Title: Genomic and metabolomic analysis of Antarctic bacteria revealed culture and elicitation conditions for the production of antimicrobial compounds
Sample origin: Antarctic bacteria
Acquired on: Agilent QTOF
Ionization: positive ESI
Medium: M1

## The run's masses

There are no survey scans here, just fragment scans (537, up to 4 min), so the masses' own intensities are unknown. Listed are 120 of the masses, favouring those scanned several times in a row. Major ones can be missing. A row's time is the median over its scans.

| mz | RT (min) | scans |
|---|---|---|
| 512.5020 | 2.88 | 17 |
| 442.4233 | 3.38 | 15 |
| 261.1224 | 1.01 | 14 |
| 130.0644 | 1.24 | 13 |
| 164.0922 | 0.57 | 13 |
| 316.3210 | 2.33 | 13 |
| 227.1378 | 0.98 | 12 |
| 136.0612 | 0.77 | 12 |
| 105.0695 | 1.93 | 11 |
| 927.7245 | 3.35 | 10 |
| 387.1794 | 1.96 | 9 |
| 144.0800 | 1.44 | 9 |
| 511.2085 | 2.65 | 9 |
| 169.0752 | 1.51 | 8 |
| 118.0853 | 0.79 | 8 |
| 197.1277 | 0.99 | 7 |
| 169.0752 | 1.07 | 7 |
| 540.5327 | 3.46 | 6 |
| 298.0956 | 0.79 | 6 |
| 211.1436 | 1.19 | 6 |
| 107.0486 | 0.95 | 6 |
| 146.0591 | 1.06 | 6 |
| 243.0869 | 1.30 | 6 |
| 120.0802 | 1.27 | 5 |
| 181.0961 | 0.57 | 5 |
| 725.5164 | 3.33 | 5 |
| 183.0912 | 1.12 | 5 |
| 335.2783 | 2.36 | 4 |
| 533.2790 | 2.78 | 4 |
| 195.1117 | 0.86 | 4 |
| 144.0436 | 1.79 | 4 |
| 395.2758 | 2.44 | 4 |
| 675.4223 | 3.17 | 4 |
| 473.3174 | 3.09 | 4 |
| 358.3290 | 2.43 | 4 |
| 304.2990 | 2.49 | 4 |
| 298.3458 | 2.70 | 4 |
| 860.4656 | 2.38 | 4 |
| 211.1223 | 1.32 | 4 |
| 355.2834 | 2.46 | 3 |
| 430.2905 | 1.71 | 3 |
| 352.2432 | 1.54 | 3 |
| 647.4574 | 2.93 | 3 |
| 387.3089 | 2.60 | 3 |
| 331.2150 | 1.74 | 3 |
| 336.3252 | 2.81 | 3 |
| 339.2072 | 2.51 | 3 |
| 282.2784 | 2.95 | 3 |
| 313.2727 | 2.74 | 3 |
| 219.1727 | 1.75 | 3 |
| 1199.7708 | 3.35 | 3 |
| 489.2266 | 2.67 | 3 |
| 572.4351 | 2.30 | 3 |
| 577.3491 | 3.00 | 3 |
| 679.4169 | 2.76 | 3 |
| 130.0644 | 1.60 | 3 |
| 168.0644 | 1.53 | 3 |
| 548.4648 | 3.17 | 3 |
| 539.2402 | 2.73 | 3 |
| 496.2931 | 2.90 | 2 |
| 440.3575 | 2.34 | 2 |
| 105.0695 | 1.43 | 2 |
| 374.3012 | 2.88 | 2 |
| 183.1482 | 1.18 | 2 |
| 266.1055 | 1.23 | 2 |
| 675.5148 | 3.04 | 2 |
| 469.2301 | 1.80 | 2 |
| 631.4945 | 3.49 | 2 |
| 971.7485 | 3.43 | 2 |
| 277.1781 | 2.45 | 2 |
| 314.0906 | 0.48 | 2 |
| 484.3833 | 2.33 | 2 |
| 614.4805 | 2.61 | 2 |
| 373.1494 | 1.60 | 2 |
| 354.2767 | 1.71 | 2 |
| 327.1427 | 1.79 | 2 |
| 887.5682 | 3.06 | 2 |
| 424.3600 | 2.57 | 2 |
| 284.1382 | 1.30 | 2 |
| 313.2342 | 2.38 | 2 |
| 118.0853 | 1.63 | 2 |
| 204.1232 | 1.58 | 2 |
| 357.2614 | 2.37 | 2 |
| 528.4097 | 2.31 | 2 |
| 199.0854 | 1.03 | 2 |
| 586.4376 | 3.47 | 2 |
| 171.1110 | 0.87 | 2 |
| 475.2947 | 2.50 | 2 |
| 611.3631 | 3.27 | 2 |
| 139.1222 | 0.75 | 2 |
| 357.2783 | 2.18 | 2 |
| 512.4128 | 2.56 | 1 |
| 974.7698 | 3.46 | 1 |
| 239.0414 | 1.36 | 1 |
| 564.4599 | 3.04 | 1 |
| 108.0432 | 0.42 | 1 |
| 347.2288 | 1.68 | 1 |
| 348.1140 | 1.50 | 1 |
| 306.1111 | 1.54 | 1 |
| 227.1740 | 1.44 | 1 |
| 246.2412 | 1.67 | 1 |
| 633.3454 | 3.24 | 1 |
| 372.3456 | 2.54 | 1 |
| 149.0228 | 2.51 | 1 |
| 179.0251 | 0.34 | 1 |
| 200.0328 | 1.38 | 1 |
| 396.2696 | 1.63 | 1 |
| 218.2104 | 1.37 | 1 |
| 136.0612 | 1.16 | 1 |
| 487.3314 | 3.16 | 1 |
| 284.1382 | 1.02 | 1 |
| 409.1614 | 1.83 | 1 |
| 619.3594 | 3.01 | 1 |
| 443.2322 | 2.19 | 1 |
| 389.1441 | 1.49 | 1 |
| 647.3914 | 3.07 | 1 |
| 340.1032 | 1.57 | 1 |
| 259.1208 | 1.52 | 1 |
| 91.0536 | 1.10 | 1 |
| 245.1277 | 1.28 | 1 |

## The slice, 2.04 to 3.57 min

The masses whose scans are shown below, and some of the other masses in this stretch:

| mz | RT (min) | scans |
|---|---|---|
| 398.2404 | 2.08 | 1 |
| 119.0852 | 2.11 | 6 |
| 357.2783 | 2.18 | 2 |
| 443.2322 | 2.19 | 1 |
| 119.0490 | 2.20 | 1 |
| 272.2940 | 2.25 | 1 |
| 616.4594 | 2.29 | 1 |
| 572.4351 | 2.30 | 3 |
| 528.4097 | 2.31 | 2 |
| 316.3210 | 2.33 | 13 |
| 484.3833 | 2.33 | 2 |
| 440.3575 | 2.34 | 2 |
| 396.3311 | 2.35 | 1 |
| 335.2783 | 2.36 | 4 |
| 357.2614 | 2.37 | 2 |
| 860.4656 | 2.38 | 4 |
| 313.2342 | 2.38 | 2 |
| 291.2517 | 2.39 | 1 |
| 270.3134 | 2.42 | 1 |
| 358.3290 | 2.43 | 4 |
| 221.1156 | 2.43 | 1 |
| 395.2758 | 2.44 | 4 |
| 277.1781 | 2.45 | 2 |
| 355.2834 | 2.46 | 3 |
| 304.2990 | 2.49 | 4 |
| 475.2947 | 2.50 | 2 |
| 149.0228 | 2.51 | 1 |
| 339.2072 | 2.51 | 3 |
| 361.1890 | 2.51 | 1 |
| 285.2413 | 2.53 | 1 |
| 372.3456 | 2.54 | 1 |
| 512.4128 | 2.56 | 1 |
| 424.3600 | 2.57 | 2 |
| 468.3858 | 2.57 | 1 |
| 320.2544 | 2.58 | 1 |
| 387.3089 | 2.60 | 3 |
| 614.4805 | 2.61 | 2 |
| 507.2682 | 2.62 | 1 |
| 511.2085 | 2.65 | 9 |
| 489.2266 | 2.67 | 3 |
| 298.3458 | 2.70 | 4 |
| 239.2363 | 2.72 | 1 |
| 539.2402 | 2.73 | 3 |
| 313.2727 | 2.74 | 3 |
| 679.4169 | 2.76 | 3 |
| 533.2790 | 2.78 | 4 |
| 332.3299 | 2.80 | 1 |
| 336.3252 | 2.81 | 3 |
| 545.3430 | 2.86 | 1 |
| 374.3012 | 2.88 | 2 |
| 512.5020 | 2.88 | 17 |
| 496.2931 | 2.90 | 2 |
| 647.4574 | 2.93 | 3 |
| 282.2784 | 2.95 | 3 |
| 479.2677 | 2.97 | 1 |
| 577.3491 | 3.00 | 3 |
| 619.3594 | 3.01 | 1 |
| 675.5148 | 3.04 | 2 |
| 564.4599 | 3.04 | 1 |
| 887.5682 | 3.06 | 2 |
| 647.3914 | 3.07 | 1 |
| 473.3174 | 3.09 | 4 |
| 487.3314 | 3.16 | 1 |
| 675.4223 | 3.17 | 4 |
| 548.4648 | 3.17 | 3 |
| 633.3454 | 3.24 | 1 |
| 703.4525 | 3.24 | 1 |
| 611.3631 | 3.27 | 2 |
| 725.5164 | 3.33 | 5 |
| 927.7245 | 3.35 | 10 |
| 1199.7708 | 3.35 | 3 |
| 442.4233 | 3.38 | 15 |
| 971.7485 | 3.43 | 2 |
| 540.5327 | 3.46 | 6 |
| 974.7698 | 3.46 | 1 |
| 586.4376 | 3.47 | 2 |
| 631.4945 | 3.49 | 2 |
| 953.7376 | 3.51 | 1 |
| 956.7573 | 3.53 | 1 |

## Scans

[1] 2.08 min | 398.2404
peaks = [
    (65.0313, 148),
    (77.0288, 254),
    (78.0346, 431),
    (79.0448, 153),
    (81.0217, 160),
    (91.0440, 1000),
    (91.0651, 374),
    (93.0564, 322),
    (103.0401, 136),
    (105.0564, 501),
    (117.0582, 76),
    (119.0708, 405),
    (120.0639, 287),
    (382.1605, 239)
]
Ion C21H33N3NaO3+, likely [M+Na]+ of C21H33N3O3; structure open. This ion alone may not settle the call. Estimated probability 0.75.
Peak assignments:
78.0346 C5H4N+
103.0401 C4H7O3+
119.0708 C5H11O3+
120.0639 C4H10NO3+

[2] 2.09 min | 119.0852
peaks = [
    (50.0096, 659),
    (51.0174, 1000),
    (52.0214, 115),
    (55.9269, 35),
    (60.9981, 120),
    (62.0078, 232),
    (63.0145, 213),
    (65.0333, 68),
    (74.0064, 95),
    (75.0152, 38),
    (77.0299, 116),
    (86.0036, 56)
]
The ion is C9H11+. Some main peaks are unassigned, so the spectrum may be mixed.

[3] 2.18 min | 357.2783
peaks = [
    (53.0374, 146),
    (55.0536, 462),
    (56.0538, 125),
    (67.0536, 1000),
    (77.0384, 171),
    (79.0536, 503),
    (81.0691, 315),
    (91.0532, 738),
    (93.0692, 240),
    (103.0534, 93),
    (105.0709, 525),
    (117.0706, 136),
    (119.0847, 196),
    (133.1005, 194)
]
Best ion formula, uncertain: C24H37O2+. Estimated probability 0.56.
Peak assignments:
53.0374 C4H5+
55.0536 C4H7+
67.0536 C5H7+
77.0384 C6H5+
79.0536 C6H7+
81.0691 C6H9+
91.0532 C7H7+
93.0692 C7H9+
103.0534 C8H7+
105.0709 C8H9+
117.0706 C9H9+
119.0847 C9H11+
133.1005 C10H13+

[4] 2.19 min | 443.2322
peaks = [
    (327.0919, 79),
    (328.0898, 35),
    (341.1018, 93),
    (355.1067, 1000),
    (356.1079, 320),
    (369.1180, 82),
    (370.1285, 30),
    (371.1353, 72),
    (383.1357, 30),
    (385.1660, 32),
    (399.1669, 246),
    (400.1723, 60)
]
The ion is C28H31N2O3+. Some main peaks are unassigned, so the spectrum may be mixed.

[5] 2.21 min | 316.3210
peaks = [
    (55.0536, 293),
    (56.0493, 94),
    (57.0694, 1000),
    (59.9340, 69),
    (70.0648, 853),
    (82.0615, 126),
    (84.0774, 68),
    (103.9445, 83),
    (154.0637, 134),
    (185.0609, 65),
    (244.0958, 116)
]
The ion is C19H42NO2+. Estimated probability 0.96.
Structure candidates for C19H41NO2 [M+H]+, most likely first:
2-[2-hydroxyethyl(pentadecyl)amino]ethanol, CCCCCCCCCCCCCCCN(CCO)CCO 26%
none of these 74%
Peak assignments:
55.0536 C4H7+
56.0493 C3H6N+
57.0694 C4H9+
70.0648 C4H8N+

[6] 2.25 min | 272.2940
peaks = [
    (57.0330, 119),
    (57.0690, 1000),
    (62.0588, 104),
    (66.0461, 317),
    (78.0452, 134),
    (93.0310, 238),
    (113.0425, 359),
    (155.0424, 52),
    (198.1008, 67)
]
Best ion formula, uncertain: C17H38NO+. A better scan would help confirm this. Estimated probability 0.77.
Peak assignments:
57.0330 C3H5O+
57.0690 C4H9+
62.0588 C2H8NO+

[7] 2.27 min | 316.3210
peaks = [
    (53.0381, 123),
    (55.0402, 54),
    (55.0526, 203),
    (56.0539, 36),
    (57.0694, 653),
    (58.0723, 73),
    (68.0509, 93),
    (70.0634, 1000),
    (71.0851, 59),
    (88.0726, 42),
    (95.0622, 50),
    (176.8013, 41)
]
Tentatively 2-[2-hydroxyethyl(pentadecyl)amino]ethanol, CCCCCCCCCCCCCCCN(CCO)CCO or a related isomer (C19H41NO2, [M+H]+). Estimated probability 0.56. Class: Organonitrogen compounds.
Peak assignments:
53.0381 C4H5+
55.0526 C4H7+
57.0694 C4H9+
70.0634 C4H8N+
71.0851 C5H11+

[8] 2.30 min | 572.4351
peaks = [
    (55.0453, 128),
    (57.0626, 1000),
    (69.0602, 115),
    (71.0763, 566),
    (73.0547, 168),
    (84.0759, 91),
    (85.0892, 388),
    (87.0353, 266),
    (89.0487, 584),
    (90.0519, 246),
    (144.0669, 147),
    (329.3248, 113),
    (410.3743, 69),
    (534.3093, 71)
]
The ion is C28H62NO10+. A better scan would help confirm this. Some main peaks are unassigned, so the spectrum may be mixed.

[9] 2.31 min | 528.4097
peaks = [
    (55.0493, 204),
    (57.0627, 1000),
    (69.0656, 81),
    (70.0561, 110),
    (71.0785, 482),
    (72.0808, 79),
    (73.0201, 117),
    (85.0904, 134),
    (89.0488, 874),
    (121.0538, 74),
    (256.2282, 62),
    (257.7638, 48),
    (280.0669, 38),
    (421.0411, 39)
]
Best ion formula, uncertain: C26H58NO9+. A better scan would help confirm this. Some main peaks are unassigned, so the spectrum may be mixed.

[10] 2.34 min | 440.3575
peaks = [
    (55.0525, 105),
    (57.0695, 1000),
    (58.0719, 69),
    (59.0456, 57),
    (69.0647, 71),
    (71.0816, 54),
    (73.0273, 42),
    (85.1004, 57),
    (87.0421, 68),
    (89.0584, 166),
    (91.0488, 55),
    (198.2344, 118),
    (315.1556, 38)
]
Ion C22H50NO7+, likely [M+NH4]+ of C22H46O7; structure open. Estimated probability 0.82. Class: Organooxygen compounds.
Structure candidates for C22H46O7 [M+NH4]+, most likely first:
CCCCCCCCCCOCCOCCOCCOCCOCCOCCO 50%
none of these 50%
Peak assignments:
55.0525 C4H7+
57.0695 C4H9+
73.0273 C3H5O2+
85.1004 C6H13+
89.0584 C4H9O2+

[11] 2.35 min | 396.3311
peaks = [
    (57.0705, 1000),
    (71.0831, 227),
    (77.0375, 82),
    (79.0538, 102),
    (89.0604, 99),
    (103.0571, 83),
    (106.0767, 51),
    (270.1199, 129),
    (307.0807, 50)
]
Ion C20H46NO6+, likely [M+NH4]+ of C20H42O6; structure open. Estimated probability 0.73. Class: Organooxygen compounds.
Structure candidates for C20H42O6 [M+NH4]+, most likely first:
2-[2-[2-[2-(2-decoxyethoxy)ethoxy]ethoxy]ethoxy]ethanol, CCCCCCCCCCOCCOCCOCCOCCOCCO 10%
none of these 90%
Peak assignments:
57.0705 C4H9+
77.0375 C6H5+
79.0538 C6H7+
89.0604 C4H9O2+

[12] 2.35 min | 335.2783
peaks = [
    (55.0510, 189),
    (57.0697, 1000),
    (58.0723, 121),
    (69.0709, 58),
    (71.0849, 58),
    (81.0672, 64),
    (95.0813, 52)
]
Ion C18H39O5+, likely [M+H]+ of C18H38O5; structure open. Estimated probability 0.92. Class: Organooxygen compounds. A better scan would help confirm this.
Structure candidates for C18H38O5 [M+H]+, most likely first:
2-[2-[2-(2-decoxyethoxy)ethoxy]ethoxy]ethanol, CCCCCCCCCCOCCOCCOCCOCCO 42%
2-[2-[2-[2-(3-methylnonoxy)ethoxy]ethoxy]ethoxy]ethanol, CCCCCCC(C)CCOCCOCCOCCOCCO 5%
none of these 53%
Peak assignments:
57.0697 C4H9+
69.0709 C5H9+
71.0849 C5H11+

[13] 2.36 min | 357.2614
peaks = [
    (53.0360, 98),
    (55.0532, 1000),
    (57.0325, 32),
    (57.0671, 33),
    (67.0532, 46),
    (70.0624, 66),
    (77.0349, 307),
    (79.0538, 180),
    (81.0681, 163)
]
Comes out with scan 12, and the two masses fit one molecule, C18H38O5, as [M+H]+ there and [M+Na]+ here. From this scan alone: Ion C20H37O5+, likely [M+H]+ of C20H36O5; structure open. Estimated probability 0.92.
Peak assignments:
55.0532 C4H7+
67.0532 C5H7+
79.0538 C6H7+
81.0681 C6H9+

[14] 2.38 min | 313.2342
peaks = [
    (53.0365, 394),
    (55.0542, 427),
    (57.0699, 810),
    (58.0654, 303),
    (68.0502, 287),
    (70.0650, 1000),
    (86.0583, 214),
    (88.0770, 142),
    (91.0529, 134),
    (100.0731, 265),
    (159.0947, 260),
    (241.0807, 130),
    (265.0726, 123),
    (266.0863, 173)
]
Low-mass fragments fit 88.0770 C4H10NO+, 86.0583 C4H8NO+, 70.0650 C4H8N+, 68.0502 C4H6N+, 58.0654 C3H8N+, 57.0699 C4H9+, 55.0542 C4H7+. Formula: undetermined. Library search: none.

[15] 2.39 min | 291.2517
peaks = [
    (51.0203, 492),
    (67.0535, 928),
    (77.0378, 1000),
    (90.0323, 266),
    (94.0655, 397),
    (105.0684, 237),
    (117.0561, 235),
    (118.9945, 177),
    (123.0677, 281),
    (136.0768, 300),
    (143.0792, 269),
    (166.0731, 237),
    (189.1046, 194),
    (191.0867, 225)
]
Best ion formula, uncertain: C16H35O4+. A better scan would help confirm this. Some main peaks are unassigned, so the spectrum may be mixed.

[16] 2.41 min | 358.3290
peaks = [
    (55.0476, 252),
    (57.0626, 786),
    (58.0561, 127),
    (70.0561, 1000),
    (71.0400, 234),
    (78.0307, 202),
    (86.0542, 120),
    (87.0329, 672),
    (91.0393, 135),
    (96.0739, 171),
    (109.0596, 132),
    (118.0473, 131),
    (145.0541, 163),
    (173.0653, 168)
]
Best ion formula, uncertain: C21H44NO3+. A better scan would help confirm this. Some main peaks are unassigned, so the spectrum may be mixed.

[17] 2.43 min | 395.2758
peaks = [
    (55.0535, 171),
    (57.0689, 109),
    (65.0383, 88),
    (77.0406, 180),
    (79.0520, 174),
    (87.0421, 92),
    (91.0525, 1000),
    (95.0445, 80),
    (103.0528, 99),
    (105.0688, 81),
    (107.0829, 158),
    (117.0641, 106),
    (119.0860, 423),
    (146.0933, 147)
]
Ion C23H39O5+, likely [M+H]+ of C23H38O5; structure open. A better scan would help confirm this. Estimated probability 0.71.
Structure candidates for C23H38O5 [M+H]+, most likely first:
Gemeprost, CCCCC(C)(C)C(O)C=CC1C(O)CC(=O)C1CCCCC=CC(=O)OC 18%
none of these 82%
Peak assignments:
55.0535 C4H7+
57.0689 C4H9+
65.0383 C5H5+
91.0525 C7H7+
103.0528 C8H7+
105.0688 C8H9+
119.0860 C9H11+

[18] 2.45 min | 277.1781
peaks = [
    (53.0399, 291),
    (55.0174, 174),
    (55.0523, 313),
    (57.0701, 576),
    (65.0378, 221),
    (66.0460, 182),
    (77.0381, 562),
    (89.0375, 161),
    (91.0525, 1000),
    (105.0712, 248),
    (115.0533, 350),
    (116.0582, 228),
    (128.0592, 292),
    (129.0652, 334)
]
Best ion formula, uncertain: C17H25O3+. Estimated probability 0.85.
Peak assignments:
53.0399 C4H5+
55.0174 C3H3O+
57.0701 C4H9+
65.0378 C5H5+
77.0381 C6H5+
89.0375 C7H5+
91.0525 C7H7+
105.0712 C8H9+
115.0533 C9H7+

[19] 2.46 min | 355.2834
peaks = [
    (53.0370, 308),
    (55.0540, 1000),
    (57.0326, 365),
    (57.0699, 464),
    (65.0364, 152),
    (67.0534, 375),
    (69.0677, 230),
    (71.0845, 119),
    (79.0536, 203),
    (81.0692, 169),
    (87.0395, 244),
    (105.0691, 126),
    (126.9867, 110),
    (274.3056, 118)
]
The ion is C21H39O4+. Estimated probability 1.00.
Peak assignments:
53.0370 C4H5+
55.0540 C4H7+
57.0326 C3H5O+
57.0699 C4H9+
67.0534 C5H7+
71.0845 C5H11+
79.0536 C6H7+
81.0692 C6H9+
105.0691 C8H9+

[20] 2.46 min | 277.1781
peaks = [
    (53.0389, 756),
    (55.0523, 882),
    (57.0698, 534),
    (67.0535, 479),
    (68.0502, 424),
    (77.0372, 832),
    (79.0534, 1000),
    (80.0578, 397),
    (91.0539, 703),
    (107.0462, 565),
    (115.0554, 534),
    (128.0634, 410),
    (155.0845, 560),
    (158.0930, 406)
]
Best ion formula, uncertain: C17H25O3+.

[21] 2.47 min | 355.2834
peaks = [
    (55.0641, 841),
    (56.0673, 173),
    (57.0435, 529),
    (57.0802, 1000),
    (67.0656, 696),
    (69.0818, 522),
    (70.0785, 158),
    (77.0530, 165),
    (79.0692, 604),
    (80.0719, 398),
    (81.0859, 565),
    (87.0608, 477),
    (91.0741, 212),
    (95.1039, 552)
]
The ion is C21H39O4+. A better scan would help confirm this. Some main peaks are unassigned, so the spectrum may be mixed.

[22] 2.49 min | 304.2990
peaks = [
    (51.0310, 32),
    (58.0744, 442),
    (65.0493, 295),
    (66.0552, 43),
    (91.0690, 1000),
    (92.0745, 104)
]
The ion is C21H38N+. Some main peaks are unassigned, so the spectrum may be mixed.

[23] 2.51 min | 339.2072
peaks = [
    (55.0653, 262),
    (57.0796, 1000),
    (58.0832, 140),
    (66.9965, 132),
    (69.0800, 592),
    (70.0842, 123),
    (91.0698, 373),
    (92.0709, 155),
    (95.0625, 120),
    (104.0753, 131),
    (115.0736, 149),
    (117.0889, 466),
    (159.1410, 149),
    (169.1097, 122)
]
Best ion formula, uncertain: C21H27N2O2+. A better scan would help confirm this. Some main peaks are unassigned, so the spectrum may be mixed.

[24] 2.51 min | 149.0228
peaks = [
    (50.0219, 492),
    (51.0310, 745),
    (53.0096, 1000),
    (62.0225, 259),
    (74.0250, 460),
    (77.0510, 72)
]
Best ion formula, uncertain: C8H5O3+. Some main peaks are unassigned, so the spectrum may be mixed.

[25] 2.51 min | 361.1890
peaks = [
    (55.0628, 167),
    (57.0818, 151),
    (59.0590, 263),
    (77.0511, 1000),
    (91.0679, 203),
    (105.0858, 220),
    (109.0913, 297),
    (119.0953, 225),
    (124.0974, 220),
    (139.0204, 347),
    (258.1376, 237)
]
Best ion formula, uncertain: C21H26N2NaO2+. This ion alone may not settle the call. Some main peaks are unassigned, so the spectrum may be mixed.

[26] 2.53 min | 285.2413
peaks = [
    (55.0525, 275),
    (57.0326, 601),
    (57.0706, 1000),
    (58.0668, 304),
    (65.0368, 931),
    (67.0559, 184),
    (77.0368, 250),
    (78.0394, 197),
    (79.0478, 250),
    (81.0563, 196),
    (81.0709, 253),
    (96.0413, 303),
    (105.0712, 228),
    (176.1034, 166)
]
Ion C17H33O3+, likely [M+H]+ of C17H32O3; structure open. Estimated probability 0.86.
Peak assignments:
55.0525 C4H7+
57.0326 C3H5O+
57.0706 C4H9+
65.0368 C5H5+
77.0368 C6H5+
81.0709 C6H9+

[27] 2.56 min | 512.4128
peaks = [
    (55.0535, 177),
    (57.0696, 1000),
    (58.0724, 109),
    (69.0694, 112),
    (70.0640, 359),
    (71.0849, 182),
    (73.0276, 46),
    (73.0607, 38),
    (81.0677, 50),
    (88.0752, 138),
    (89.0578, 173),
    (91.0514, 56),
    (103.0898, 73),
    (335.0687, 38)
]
Best ion formula, uncertain: C26H58NO8+. Estimated probability 0.88. Class: Organooxygen compounds. A better scan would help confirm this.
Peak assignments:
55.0535 C4H7+
57.0696 C4H9+
69.0694 C5H9+
71.0849 C5H11+
73.0276 C3H5O2+
89.0578 C4H9O2+

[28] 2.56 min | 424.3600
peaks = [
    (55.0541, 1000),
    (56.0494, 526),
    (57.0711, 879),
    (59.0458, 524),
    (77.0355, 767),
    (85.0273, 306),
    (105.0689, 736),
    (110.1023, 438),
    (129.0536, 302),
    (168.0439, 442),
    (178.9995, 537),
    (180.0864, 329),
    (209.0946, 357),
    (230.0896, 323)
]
Best ion formula, uncertain: C22H50NO6+. A better scan would help confirm this.

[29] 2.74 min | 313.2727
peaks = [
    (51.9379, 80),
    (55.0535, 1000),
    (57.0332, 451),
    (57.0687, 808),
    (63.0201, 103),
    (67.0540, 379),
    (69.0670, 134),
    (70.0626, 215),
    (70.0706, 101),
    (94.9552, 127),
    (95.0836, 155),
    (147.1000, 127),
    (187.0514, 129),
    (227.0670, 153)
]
The ion is C19H37O3+. Estimated probability 1.00.
Structure candidates for C19H36O3 [M+H]+, most likely first:
Glycidyl Palmitate, CCCCCCCCCCCCCCCC(=O)OCC1CO1 9%
none of these 91%
Peak assignments:
55.0535 C4H7+
57.0332 C3H5O+
57.0687 C4H9+
67.0540 C5H7+
95.0836 C7H11+
147.1000 C7H15O3+

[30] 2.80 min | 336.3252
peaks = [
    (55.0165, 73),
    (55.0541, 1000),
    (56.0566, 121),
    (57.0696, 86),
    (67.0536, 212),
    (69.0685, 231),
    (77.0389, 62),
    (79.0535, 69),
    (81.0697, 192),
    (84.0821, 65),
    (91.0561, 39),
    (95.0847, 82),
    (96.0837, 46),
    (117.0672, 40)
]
The ion is C22H42NO+. Estimated probability 0.94.
Peak assignments:
55.0165 C3H3O+
55.0541 C4H7+
57.0696 C4H9+
67.0536 C5H7+
69.0685 C5H9+
77.0389 C6H5+
79.0535 C6H7+
81.0697 C6H9+
84.0821 C5H10N+
95.0847 C7H11+

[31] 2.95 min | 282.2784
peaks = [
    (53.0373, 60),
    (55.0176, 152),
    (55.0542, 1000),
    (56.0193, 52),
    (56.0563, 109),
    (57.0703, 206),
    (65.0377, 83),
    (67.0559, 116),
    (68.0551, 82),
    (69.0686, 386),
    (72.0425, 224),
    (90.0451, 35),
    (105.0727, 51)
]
The ion is C18H36NO+. Estimated probability 1.00. Class: Fatty Acyls.
Peak assignments:
53.0373 C4H5+
55.0176 C3H3O+
55.0542 C4H7+
57.0703 C4H9+
65.0377 C5H5+
69.0686 C5H9+

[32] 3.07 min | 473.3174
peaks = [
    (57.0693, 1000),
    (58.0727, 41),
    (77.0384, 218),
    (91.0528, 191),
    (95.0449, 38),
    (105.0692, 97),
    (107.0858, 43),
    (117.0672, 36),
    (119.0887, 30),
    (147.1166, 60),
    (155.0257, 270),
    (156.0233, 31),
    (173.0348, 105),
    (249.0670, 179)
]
The ion is C29H46O3P+. Estimated probability 0.98. Class: Benzene and substituted derivatives.
Peak assignments:
57.0693 C4H9+
77.0384 C6H5+
91.0528 C7H7+
105.0692 C8H9+
107.0858 C8H11+
147.1166 C11H15+
173.0348 C7H10O3P+

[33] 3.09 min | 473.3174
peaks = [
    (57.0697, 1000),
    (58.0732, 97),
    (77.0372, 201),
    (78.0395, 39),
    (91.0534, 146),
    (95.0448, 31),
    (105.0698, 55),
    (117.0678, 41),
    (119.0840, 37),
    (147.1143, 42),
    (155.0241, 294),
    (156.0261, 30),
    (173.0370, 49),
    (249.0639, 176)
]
The ion is C29H46O3P+. Estimated probability 0.98. Class: Benzene and substituted derivatives.
Peak assignments:
57.0697 C4H9+
77.0372 C6H5+
91.0534 C7H7+
105.0698 C8H9+

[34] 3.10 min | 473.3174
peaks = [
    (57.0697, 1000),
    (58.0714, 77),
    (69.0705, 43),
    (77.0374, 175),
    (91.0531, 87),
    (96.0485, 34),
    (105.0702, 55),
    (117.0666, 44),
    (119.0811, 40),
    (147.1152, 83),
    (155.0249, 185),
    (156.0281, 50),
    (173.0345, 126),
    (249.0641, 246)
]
The ion is C29H46O3P+. Estimated probability 0.98.
Peak assignments:
57.0697 C4H9+
69.0705 C5H9+
77.0374 C6H5+
91.0531 C7H7+
105.0702 C8H9+
147.1152 C11H15+
173.0345 C7H10O3P+

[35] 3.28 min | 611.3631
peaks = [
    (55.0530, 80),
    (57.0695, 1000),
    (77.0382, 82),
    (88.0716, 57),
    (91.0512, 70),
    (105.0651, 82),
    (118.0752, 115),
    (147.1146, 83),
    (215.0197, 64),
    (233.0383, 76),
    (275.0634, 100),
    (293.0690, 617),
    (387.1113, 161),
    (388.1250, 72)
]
Ion C40H52O3P+, likely [M+H]+ of C40H51O3P; structure open. Estimated probability 0.94. Class: Benzene and substituted derivatives.
Structure candidates for C40H51O3P [M+H]+, most likely first:
CC(C)(C)c1ccc(OP(=O)(Oc2ccc(C(C)(C)C)cc2C(C)(C)C)c2ccc(-c3ccccc3)cc2)c(C(C)(C)C)c1 7%
CC(C)(C)c1ccc(OP(Oc2ccccc2-c2ccccc2)Oc2ccc(C(C)(C)C)cc2C(C)(C)C)c(C(C)(C)C)c1 (in silico) 5%
CC(C)(C)c1ccc(OP(Oc2ccc(-c3ccccc3)cc2)Oc2ccc(C(C)(C)C)cc2C(C)(C)C)c(C(C)(C)C)c1 (in silico) 3%
none of these 85%
Peak assignments:
55.0530 C4H7+
57.0695 C4H9+
77.0382 C6H5+
387.1113 C24H20O3P+

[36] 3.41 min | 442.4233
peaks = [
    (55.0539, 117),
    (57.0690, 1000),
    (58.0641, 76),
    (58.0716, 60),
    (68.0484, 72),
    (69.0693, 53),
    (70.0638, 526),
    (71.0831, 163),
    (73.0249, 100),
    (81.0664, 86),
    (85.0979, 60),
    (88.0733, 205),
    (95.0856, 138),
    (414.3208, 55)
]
Low-mass fragments fit 95.0856 C7H11+, 70.0638 C4H8N+, 69.0693 C5H9+, 58.0641 C3H8N+, 57.0690 C4H9+, 55.0539 C4H7+. Formula candidates: C27H56NO3+ 0.46. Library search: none.

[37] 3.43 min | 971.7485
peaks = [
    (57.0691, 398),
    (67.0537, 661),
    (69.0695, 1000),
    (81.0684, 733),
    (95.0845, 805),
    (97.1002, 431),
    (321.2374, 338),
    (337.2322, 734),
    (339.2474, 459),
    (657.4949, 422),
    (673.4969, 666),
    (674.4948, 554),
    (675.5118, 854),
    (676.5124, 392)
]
Best ion formula, uncertain: C57H104NaO10+.
Peak assignments:
57.0691 C4H9+
67.0537 C5H7+
69.0695 C5H9+
95.0845 C7H11+
97.1002 C7H13+
321.2374 C18H34NaO3+
337.2322 C18H34NaO4+
339.2474 C18H36NaO4+

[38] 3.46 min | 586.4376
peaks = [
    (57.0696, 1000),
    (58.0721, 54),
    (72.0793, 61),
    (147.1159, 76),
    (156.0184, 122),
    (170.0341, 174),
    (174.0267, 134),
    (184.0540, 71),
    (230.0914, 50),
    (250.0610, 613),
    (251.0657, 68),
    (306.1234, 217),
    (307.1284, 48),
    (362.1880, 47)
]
Best ion formula, uncertain: C36H61NO3P+. Estimated probability 0.54. Class: Benzene and substituted derivatives.
Peak assignments:
57.0696 C4H9+
72.0793 C4H10N+
147.1159 C11H15+
230.0914 C10H17NO3P+
250.0610 C12H13NO3P+
306.1234 C16H21NO3P+
362.1880 C20H29NO3P+

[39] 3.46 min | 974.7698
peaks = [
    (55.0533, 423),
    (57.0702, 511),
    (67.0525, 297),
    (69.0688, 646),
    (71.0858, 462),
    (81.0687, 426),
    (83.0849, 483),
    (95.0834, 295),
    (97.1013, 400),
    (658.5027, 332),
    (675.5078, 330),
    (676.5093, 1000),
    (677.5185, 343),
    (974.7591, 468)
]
Low-mass fragments fit 97.1013 C7H13+, 83.0849 C6H11+, 71.0858 C5H11+, 69.0688 C5H9+, 57.0702 C4H9+, 55.0533 C4H7+. Formula: undetermined. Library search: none.

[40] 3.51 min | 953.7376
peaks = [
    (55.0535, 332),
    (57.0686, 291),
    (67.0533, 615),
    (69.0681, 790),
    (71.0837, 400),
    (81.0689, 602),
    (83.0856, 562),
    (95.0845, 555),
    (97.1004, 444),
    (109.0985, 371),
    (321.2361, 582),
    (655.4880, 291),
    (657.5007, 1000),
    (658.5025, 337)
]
Best ion formula, uncertain: C57H102NaO9+. This ion alone may not settle the call. Estimated probability 0.87.
Peak assignments:
55.0535 C4H7+
57.0686 C4H9+
67.0533 C5H7+
69.0681 C5H9+
71.0837 C5H11+
81.0689 C6H9+
83.0856 C6H11+
95.0845 C7H11+
97.1004 C7H13+
321.2361 C18H34NaO3+

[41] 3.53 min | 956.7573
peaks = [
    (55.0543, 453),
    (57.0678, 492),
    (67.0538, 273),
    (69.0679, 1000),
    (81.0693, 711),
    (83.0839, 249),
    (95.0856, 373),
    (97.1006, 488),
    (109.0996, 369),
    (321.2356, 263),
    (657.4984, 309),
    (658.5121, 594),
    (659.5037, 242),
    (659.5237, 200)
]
Best ion formula, uncertain: C57H104NaO9+. Estimated probability 0.79. Class: Glycerolipids. What was isolated is the M+1 isotope of that ion.

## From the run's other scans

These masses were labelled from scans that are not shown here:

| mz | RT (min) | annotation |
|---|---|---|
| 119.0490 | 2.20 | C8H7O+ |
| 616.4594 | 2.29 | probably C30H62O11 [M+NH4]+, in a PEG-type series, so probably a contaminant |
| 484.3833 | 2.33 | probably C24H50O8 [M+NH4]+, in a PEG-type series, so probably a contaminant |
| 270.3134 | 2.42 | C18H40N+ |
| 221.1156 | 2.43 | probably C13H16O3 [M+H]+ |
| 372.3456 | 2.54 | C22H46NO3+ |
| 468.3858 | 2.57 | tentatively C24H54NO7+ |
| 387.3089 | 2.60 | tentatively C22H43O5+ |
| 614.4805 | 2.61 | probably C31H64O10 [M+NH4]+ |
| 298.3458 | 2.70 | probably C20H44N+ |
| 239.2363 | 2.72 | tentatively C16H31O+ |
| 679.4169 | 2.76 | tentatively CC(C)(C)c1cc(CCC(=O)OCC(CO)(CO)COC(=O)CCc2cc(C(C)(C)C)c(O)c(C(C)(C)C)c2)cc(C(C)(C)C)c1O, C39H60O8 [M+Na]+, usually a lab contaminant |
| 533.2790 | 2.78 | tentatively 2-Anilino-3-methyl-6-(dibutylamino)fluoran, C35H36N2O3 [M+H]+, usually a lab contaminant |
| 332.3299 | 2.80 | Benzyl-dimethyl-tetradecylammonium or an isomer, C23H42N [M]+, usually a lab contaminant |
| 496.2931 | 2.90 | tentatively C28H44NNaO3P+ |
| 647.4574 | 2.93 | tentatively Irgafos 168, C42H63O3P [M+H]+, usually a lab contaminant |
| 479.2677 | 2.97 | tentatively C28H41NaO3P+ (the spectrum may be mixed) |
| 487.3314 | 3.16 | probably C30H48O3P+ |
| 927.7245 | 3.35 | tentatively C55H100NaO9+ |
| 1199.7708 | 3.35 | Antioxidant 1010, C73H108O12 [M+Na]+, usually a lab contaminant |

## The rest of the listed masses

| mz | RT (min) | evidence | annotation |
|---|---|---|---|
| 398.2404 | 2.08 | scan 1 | probably C21H33N3O3 [M+Na]+ |
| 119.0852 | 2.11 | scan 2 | probably C9H11+ (the spectrum may be mixed) |
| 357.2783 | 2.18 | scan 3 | tentatively C24H37O2+ |
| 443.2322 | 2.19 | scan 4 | probably C28H31N2O3+ (the spectrum may be mixed) |
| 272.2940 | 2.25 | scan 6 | tentatively C17H38NO+ |
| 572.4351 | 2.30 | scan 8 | probably C28H62NO10+ (the spectrum may be mixed), in a PEG-type series, so probably a contaminant |
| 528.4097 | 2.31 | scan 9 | tentatively C26H58NO9+ (the spectrum may be mixed), in a PEG-type series, so probably a contaminant |
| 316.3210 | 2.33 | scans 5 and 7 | tentatively 2-[2-hydroxyethyl(pentadecyl)amino]ethanol or an isomer, C19H41NO2 [M+H]+, usually a lab contaminant |
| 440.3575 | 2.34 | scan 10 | probably C22H46O7 [M+NH4]+, in a PEG-type series, so probably a contaminant |
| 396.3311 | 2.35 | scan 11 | probably C20H42O6 [M+NH4]+, in a PEG-type series, so probably a contaminant |
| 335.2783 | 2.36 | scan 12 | probably C18H38O5 [M+H]+ |
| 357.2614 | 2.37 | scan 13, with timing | probably C20H36O5 [M+H]+, though it may just be [M+Na]+ of the molecule that gives 335.2783 (C18H38O5) |
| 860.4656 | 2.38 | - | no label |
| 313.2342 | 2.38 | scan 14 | no label |
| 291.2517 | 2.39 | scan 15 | tentatively C16H35O4+ (the spectrum may be mixed) |
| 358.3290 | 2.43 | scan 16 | tentatively C21H44NO3+ (the spectrum may be mixed) |
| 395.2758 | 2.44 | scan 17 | probably C23H38O5 [M+H]+ |
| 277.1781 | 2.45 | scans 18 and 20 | tentatively C17H25O3+ |
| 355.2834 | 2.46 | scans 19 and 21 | C21H39O4+ |
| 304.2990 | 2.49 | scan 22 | probably C21H38N+ (the spectrum may be mixed) |
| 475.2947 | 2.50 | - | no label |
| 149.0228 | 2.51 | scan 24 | tentatively C8H5O3+ (the spectrum may be mixed) |
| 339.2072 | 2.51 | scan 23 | tentatively C21H27N2O2+ (the spectrum may be mixed) |
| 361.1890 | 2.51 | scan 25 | tentatively C21H26N2NaO2+ (the spectrum may be mixed) |
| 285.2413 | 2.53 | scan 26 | probably C17H32O3 [M+H]+ |
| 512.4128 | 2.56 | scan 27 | tentatively C26H58NO8+ |
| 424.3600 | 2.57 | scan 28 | tentatively C22H50NO6+ |
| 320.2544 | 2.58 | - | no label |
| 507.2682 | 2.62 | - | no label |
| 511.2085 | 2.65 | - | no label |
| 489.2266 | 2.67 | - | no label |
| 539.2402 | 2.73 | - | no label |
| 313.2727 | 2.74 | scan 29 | C19H37O3+ |
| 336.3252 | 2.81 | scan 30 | C22H42NO+ |
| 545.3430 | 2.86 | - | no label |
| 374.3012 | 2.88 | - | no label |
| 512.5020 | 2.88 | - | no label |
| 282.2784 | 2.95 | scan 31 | C18H36NO+ |
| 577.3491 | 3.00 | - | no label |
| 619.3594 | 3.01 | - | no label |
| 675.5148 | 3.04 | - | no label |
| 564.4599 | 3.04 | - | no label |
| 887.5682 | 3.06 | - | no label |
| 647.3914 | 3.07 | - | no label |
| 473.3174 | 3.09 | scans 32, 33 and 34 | C29H46O3P+ |
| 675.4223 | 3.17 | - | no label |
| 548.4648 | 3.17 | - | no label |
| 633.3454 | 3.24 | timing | probably [M+Na]+ of the molecule that gives 611.3631 (C40H51O3P) |
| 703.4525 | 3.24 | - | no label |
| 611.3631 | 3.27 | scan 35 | probably C40H51O3P [M+H]+ |
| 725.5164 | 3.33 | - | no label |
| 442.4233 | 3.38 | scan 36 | no label |
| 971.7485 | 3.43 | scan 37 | tentatively C57H104NaO10+ |
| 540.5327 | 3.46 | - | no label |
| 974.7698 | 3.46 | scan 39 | no label |
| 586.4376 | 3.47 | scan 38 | tentatively C36H61NO3P+ |
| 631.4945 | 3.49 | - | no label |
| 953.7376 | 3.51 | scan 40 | tentatively C57H102NaO9+ |
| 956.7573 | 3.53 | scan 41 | perhaps an isotope peak of C57H104NaO9+ |

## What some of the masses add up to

- At 3.27 min, 2 masses probably come from one molecule, C40H51O3P: 611.3631 [M+H]+ and 633.3454 [M+Na]+.